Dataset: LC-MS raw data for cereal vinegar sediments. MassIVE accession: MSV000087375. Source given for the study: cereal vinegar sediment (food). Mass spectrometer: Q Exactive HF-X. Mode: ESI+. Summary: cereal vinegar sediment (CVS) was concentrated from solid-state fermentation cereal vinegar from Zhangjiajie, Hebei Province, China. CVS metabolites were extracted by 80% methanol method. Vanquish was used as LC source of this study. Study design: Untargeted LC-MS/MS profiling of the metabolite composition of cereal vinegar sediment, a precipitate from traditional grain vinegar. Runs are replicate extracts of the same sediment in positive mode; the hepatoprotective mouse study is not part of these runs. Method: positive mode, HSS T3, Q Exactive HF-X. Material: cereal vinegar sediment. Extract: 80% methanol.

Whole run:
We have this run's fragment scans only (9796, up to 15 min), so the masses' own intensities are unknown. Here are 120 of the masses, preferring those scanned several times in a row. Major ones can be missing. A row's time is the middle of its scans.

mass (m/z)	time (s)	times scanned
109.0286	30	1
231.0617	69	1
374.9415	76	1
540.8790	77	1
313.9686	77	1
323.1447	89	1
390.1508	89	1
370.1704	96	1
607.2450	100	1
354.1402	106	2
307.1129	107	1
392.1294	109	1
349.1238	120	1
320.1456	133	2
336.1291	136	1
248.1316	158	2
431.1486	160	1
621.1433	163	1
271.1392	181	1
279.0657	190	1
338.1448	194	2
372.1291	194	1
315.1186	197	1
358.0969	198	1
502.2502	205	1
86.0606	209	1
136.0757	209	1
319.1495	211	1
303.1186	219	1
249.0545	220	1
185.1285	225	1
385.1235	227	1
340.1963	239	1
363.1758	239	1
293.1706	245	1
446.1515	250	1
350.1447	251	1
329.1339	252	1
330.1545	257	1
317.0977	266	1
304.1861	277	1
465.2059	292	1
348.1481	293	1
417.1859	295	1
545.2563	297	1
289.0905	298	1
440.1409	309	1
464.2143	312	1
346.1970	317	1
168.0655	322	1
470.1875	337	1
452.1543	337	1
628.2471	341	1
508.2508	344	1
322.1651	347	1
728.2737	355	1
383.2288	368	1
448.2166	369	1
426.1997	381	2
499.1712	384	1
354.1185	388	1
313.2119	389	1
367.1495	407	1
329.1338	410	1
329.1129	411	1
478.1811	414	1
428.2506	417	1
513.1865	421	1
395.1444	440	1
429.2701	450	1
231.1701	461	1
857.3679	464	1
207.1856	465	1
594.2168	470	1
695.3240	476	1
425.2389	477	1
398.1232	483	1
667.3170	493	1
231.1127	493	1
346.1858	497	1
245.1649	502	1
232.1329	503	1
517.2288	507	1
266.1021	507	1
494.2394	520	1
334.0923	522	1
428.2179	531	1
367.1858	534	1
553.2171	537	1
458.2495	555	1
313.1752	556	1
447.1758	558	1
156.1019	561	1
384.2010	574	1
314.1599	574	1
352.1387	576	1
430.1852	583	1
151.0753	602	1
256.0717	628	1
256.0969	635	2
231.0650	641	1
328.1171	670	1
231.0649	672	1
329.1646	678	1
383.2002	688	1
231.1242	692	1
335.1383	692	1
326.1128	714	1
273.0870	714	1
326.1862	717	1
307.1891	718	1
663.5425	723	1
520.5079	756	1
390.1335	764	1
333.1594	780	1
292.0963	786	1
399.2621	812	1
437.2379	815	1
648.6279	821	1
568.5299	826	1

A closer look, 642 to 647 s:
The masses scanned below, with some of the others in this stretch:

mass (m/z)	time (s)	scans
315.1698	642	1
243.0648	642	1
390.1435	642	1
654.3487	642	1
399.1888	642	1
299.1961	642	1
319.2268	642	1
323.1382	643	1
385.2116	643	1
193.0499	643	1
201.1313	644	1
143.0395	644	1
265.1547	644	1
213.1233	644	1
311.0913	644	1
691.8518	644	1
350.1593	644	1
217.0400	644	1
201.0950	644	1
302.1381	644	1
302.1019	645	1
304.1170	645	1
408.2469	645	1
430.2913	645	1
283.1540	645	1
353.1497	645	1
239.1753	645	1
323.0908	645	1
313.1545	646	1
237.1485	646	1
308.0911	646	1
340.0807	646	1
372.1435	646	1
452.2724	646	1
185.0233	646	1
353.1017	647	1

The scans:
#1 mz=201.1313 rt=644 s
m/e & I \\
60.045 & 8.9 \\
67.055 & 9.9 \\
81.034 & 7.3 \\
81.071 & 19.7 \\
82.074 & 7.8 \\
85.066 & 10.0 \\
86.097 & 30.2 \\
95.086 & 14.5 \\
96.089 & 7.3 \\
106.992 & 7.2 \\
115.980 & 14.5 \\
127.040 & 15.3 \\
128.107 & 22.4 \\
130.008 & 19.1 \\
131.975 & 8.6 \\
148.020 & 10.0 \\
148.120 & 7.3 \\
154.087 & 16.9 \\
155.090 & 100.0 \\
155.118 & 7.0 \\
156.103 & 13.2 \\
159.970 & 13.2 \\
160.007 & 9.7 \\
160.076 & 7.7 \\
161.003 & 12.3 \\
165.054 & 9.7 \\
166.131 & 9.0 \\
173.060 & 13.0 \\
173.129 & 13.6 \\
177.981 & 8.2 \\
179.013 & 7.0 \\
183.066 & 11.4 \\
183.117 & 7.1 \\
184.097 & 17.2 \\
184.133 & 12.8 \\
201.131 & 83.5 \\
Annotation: Best ion formula, uncertain: C10H18NO3+. The selected precursor is its M+1 isotope peak.

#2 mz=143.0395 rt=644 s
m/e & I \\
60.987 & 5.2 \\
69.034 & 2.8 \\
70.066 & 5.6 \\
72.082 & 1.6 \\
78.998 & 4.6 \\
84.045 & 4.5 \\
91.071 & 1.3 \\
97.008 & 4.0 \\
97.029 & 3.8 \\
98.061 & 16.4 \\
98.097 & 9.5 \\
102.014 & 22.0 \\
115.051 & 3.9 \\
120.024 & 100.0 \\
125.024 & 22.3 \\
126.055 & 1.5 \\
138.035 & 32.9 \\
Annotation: Low-mass fragments fit 98.061 C5H8NO+, 70.066 C4H8N+.

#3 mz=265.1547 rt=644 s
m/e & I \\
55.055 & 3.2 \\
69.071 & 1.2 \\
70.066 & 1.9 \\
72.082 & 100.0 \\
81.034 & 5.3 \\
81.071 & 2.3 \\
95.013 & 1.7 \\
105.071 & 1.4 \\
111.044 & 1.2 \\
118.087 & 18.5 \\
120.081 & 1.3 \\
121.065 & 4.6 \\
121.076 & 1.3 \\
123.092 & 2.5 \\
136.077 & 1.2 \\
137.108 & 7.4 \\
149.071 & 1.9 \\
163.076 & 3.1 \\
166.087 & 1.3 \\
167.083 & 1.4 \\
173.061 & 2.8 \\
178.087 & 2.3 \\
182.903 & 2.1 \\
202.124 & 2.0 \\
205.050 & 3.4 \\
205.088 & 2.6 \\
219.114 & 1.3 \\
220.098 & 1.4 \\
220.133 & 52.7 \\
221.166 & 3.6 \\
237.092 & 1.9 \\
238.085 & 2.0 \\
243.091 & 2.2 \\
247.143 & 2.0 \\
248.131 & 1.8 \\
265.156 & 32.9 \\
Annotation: C14H21N2O3+; most likely C14H20N2O3 as [M+H]+. No structure assigned. Estimated probability 0.83.
Peak assignments: m/z 72.082 C4H10N+ | m/z 81.034 C5H5O+ | m/z 118.087 C5H12NO2+ | m/z 121.065 C8H9O+ | m/z 137.108 C8H13N2+ | m/z 220.133 C13H18NO2+ | m/z 265.156 C14H21N2O3+ (precursor)

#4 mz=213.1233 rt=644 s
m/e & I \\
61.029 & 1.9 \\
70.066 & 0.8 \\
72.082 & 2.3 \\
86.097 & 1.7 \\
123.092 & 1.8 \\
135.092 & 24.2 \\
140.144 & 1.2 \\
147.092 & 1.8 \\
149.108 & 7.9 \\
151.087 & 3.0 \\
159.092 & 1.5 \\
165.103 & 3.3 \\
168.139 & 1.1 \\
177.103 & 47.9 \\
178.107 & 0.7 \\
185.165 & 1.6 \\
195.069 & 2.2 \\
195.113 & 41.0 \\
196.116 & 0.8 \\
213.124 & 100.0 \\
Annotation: C10H17N2O3+; most likely C10H16N2O3 as [M+H]+. No structure assigned. Estimated probability 0.99.
Peak assignments: m/z 61.029 C2H5O2+ | m/z 72.082 C4H10N+ | m/z 135.092 C8H11N2+ | m/z 149.108 C9H13N2+ | m/z 151.087 C8H11N2O+ | m/z 165.103 C9H13N2O+ | m/z 177.103 C10H13N2O+ | m/z 195.113 C10H15N2O2+ | m/z 213.124 C10H17N2O3+ (precursor)
Chance of each structure for C10H16N2O3 [M+H]+: Cc1cnc(C)c(CC(O)C(O)CO)n1 (in silico) 0.08 | 4-(5,6-dimethylpyrazin-2-yl)butane-1,2,3-triol, Cc1ncc(CC(O)C(O)CO)nc1C 0.07 | Cc1cnc(CC(O)C(O)CO)c(C)n1 (in silico) 0.04 | something else 0.81

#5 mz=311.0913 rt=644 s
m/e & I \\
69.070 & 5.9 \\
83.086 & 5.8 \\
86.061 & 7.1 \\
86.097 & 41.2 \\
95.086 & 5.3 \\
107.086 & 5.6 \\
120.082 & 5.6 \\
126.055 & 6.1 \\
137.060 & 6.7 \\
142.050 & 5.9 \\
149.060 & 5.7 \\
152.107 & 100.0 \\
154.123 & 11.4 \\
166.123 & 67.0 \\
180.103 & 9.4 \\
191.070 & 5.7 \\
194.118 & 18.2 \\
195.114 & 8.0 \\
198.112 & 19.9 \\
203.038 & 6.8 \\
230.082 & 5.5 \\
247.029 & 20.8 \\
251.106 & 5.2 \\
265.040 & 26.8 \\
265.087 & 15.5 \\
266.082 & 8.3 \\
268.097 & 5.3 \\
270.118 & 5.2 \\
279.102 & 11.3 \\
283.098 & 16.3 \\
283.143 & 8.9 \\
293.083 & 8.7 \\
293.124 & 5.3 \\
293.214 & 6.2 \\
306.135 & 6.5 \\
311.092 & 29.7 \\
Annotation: Mass differences fit CO to 283.098, CH2O2 to 265.087. Low-mass fragments fit 166.123 C10H16NO+, 154.123 C9H16NO+, 152.107 C9H14NO+, 142.050 C6H8NO3+, 126.055 C6H8NO2+, 107.086 C8H11+, 95.086 C7H11+, 86.097 C5H12N+, 86.061 C4H8NO+, 83.086 C6H11+, 69.070 C5H9+.

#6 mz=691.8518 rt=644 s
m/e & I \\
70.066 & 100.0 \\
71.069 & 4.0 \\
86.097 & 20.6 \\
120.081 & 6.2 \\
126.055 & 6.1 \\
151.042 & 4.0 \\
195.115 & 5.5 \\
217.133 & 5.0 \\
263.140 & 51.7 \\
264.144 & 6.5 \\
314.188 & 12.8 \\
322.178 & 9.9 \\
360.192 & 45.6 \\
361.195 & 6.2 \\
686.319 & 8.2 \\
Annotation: Low-mass fragments fit 126.055 C6H8NO2+, 120.081 C8H10N+, 86.097 C5H12N+, 70.066 C4H8N+.

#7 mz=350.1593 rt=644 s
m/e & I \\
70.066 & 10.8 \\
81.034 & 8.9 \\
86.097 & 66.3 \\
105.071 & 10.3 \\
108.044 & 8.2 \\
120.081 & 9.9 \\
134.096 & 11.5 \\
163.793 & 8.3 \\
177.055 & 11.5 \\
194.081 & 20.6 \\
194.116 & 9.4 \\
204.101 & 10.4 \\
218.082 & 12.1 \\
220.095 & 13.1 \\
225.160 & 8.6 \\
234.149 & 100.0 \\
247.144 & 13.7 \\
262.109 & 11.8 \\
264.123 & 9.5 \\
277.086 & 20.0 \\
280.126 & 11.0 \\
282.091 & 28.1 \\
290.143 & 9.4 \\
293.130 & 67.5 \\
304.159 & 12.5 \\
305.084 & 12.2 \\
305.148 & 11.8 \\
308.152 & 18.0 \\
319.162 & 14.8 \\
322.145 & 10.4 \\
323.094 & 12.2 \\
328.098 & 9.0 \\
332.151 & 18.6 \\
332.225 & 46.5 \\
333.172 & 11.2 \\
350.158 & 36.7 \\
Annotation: Best ion formula, uncertain: C18H24NO6+.

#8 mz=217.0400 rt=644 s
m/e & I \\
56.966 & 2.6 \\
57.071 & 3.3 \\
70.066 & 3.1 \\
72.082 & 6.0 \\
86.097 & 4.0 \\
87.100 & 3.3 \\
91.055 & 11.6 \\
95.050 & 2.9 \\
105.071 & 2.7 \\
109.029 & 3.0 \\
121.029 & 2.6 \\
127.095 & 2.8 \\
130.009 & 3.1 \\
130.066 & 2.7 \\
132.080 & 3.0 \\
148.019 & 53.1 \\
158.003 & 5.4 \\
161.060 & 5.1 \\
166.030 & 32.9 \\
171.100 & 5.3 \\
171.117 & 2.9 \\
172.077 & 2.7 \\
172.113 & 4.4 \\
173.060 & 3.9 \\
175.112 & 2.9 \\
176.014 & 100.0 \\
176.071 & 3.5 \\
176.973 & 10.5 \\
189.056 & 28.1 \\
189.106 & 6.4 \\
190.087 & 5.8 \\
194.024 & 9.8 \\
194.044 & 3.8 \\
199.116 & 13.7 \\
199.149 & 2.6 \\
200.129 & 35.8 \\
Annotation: Low-mass fragments fit 91.055 C7H7+.

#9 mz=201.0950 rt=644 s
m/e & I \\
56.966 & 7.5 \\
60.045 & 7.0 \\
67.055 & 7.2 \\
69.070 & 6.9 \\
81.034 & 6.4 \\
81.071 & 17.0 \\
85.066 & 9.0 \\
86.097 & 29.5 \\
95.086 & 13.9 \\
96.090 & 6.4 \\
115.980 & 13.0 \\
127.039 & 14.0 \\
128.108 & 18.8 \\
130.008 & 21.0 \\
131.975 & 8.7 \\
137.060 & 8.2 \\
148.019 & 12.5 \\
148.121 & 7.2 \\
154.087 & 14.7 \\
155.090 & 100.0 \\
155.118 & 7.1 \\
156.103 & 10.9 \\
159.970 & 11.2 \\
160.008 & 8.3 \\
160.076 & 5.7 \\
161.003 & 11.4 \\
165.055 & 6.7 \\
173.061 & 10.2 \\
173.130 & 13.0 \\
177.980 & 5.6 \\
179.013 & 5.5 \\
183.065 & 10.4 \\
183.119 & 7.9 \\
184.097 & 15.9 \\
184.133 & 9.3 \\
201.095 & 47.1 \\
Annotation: Composition C9H14NO4+; not identified further. The selected precursor is its M+1 isotope peak.

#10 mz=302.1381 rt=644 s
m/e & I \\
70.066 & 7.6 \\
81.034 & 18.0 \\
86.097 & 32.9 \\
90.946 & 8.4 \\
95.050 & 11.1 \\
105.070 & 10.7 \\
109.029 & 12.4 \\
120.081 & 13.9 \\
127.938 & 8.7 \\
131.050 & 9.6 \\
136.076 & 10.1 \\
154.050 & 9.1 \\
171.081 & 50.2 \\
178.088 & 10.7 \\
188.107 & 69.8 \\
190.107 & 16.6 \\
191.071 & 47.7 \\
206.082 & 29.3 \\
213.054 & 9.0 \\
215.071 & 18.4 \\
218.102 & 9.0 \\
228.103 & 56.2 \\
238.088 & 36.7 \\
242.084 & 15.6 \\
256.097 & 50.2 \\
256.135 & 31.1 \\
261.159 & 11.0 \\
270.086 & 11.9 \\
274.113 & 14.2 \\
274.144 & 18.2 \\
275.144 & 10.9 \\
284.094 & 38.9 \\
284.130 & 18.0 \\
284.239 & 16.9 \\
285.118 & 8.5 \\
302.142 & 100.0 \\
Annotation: C17H20NO4+; most likely C17H19NO4 as [M+H]+. No structure assigned. Estimated probability 0.71.
Peak assignments: m/z 70.066 C4H8N+ | m/z 81.034 C5H5O+ | m/z 86.097 C5H12N+ | m/z 95.050 C6H7O+ | m/z 105.070 C8H9+ | m/z 109.029 C6H5O2+ | m/z 120.081 C8H10N+ | m/z 131.050 C9H7O+ | m/z 136.076 C8H10NO+ | m/z 171.081 C12H11O+ | m/z 191.071 C11H11O3+ | m/z 206.082 C11H12NO3+ | m/z 215.071 C13H11O3+ | m/z 228.103 C14H14NO2+ | m/z 256.097 C15H14NO3+ | m/z 256.135 C16H18NO2+ | m/z 274.144 C16H20NO3+ | m/z 284.130 C17H18NO3+ | m/z 302.142 C17H20NO4+ (precursor)

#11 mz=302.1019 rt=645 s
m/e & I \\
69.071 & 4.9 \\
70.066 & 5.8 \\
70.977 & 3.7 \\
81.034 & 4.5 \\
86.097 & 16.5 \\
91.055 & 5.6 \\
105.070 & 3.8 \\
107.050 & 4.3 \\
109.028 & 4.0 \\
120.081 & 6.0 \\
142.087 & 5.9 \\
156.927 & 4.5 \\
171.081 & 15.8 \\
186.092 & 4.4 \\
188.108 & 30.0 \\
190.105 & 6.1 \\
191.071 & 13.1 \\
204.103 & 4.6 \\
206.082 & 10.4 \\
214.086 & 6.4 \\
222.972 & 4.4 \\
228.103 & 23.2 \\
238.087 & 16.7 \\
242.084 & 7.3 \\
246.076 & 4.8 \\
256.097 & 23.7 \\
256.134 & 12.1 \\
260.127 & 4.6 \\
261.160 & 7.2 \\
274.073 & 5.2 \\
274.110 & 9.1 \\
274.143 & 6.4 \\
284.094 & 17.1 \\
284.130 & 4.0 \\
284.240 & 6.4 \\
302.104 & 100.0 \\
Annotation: Composition C16H16NO5+; not identified further. Estimated probability 0.94.
Peak assignments: m/z 69.071 C5H9+ | m/z 70.066 C4H8N+ | m/z 81.034 C5H5O+ | m/z 91.055 C7H7+ | m/z 105.070 C8H9+ | m/z 107.050 C7H7O+ | m/z 109.028 C6H5O2+ | m/z 120.081 C8H10N+ | m/z 171.081 C12H11O+ | m/z 186.092 C12H12NO+ | m/z 188.108 C12H14NO+ | m/z 191.071 C11H11O3+ | m/z 204.103 C12H14NO2+ | m/z 206.082 C11H12NO3+ | m/z 214.086 C13H12NO2+ | m/z 228.103 C14H14NO2+ | m/z 238.087 C15H12NO2+ | m/z 246.076 C13H12NO4+ | m/z 256.097 C15H14NO3+ | m/z 274.073 C14H12NO5+ | m/z 302.104 C16H16NO5+ (precursor)

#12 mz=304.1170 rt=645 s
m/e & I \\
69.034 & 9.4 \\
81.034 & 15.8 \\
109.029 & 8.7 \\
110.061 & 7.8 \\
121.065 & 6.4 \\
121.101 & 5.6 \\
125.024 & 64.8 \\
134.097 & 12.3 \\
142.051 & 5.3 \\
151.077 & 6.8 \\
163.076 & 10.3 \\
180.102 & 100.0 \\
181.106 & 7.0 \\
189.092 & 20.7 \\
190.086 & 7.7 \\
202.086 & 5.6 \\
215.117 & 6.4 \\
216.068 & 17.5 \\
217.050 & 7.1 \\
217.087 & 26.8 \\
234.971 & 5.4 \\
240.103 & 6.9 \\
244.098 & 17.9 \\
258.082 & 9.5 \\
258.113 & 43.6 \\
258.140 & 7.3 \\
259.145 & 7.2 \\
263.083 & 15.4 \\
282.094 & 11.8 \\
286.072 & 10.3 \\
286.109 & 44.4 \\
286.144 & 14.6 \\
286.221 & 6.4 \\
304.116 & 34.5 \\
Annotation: Best ion formula, uncertain: C16H18NO5+. Estimated probability 0.84.
Peak assignments: m/z 69.034 C4H5O+ | m/z 81.034 C5H5O+ | m/z 109.029 C6H5O2+ | m/z 110.061 C6H8NO+ | m/z 121.065 C8H9O+ | m/z 121.101 C9H13+ | m/z 125.024 C6H5O3+ | m/z 134.097 C9H12N+ | m/z 142.051 C6H8NO3+ | m/z 151.077 C9H11O2+ | m/z 163.076 C10H11O2+ | m/z 180.102 C10H14NO2+ | m/z 189.092 C12H13O2+ | m/z 190.086 C11H12NO2+ | m/z 217.050 C12H9O4+ | m/z 217.087 C13H13O3+ | m/z 240.103 C15H14NO2+ | m/z 244.098 C14H14NO3+ | m/z 258.113 C15H16NO3+ | m/z 286.109 C16H16NO4+ | m/z 304.116 C16H18NO5+ (precursor)

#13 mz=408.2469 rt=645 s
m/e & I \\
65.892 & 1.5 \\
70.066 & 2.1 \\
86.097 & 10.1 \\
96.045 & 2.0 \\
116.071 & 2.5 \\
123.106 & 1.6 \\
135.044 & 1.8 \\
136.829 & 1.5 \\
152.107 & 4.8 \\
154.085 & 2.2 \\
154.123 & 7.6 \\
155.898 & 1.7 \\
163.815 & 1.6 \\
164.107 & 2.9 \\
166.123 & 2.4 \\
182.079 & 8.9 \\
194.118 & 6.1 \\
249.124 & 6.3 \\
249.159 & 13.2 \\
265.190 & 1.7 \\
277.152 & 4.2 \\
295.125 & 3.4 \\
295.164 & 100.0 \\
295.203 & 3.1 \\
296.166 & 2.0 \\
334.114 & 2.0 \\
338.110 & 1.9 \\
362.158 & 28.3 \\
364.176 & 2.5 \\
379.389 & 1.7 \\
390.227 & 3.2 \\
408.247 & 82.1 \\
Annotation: Best ion formula, uncertain: C19H35N3NaO5+. Another ion of the same compound would help confirm this. Estimated probability 0.71.
Peak assignments: m/z 86.097 C5H12N+ | m/z 152.107 C9H14NO+ | m/z 154.123 C9H16NO+ | m/z 182.079 C7H13NNaO3+ | m/z 194.118 C11H16NO2+ | m/z 249.159 C12H22N2NaO2+ | m/z 295.164 C13H24N2NaO4+ | m/z 408.247 C19H35N3NaO5+ (precursor)

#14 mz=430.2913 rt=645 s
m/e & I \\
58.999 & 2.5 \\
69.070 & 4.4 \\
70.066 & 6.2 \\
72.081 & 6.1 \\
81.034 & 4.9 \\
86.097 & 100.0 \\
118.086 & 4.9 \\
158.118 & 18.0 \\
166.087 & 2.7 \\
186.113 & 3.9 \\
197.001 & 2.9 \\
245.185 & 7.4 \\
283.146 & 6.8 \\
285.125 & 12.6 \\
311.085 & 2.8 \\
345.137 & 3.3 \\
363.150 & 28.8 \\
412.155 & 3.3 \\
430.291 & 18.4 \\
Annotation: C21H40N3O6+; most likely C21H39N3O6 as [M+H]+. No structure assigned. Another ion of the same compound would help confirm this. Estimated probability 0.90.
Peak assignments: m/z 69.070 C5H9+ | m/z 70.066 C4H8N+ | m/z 72.081 C4H10N+ | m/z 81.034 C5H5O+ | m/z 86.097 C5H12N+ | m/z 118.086 C5H12NO2+ | m/z 158.118 C8H16NO2+ | m/z 430.291 C21H40N3O6+ (precursor)

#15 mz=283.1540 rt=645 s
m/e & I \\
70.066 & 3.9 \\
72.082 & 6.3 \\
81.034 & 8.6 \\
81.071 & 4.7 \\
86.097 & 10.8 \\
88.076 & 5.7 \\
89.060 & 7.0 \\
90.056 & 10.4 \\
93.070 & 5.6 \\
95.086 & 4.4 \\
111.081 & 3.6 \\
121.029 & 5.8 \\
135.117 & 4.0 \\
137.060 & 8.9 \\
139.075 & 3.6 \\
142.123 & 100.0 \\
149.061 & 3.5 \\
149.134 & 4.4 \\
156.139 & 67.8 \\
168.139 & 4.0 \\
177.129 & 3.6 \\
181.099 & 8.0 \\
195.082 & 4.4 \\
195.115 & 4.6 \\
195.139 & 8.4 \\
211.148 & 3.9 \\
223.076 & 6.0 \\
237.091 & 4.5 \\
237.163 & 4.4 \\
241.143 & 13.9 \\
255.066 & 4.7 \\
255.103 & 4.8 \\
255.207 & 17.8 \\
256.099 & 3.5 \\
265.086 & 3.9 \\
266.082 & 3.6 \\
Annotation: Low-mass fragments fit 142.123 C8H16NO+, 93.070 C7H9+, 90.056 C3H8NO2+, 89.060 C4H9O2+, 88.076 C4H10NO+, 86.097 C5H12N+, 81.034 C5H5O+, 72.082 C4H10N+.

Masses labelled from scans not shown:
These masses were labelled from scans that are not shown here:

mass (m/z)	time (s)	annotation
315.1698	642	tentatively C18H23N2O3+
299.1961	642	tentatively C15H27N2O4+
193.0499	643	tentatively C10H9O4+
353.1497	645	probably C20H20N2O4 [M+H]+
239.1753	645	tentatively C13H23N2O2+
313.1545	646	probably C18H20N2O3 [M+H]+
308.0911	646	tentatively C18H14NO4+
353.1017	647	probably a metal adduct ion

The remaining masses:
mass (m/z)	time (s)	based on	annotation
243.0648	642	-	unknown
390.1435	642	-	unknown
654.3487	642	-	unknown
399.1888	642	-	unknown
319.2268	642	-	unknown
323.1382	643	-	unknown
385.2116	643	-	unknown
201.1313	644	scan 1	perhaps an isotope peak of C10H18NO3+
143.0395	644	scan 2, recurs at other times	unknown (perhaps background, or a peak's tail)
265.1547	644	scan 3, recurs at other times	probably C14H20N2O3 [M+H]+ (perhaps background, or a peak's tail)
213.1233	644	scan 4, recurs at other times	probably C10H16N2O3 [M+H]+ (perhaps background, or a peak's tail)
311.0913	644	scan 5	unknown
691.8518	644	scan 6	unknown
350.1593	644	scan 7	tentatively C18H24NO6+
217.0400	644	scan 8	unknown
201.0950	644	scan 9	perhaps an isotope peak of C9H14NO4+
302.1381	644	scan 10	probably C17H19NO4 [M+H]+
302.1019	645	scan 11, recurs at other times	C16H16NO5+ (perhaps background, or a peak's tail)
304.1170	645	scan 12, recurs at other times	tentatively C16H18NO5+ (perhaps background, or a peak's tail)
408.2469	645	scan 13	tentatively C19H35N3NaO5+
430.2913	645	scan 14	probably C21H39N3O6 [M+H]+
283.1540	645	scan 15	unknown
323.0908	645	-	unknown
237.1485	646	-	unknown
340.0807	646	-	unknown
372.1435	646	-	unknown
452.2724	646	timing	probably [M+Na]+ of the molecule that gives 430.2913 (C21H39N3O6)
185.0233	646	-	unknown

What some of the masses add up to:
- At 645 s, 2 masses probably come from one molecule, C21H39N3O6: 430.2913 [M+H]+ and 452.2724 [M+Na]+.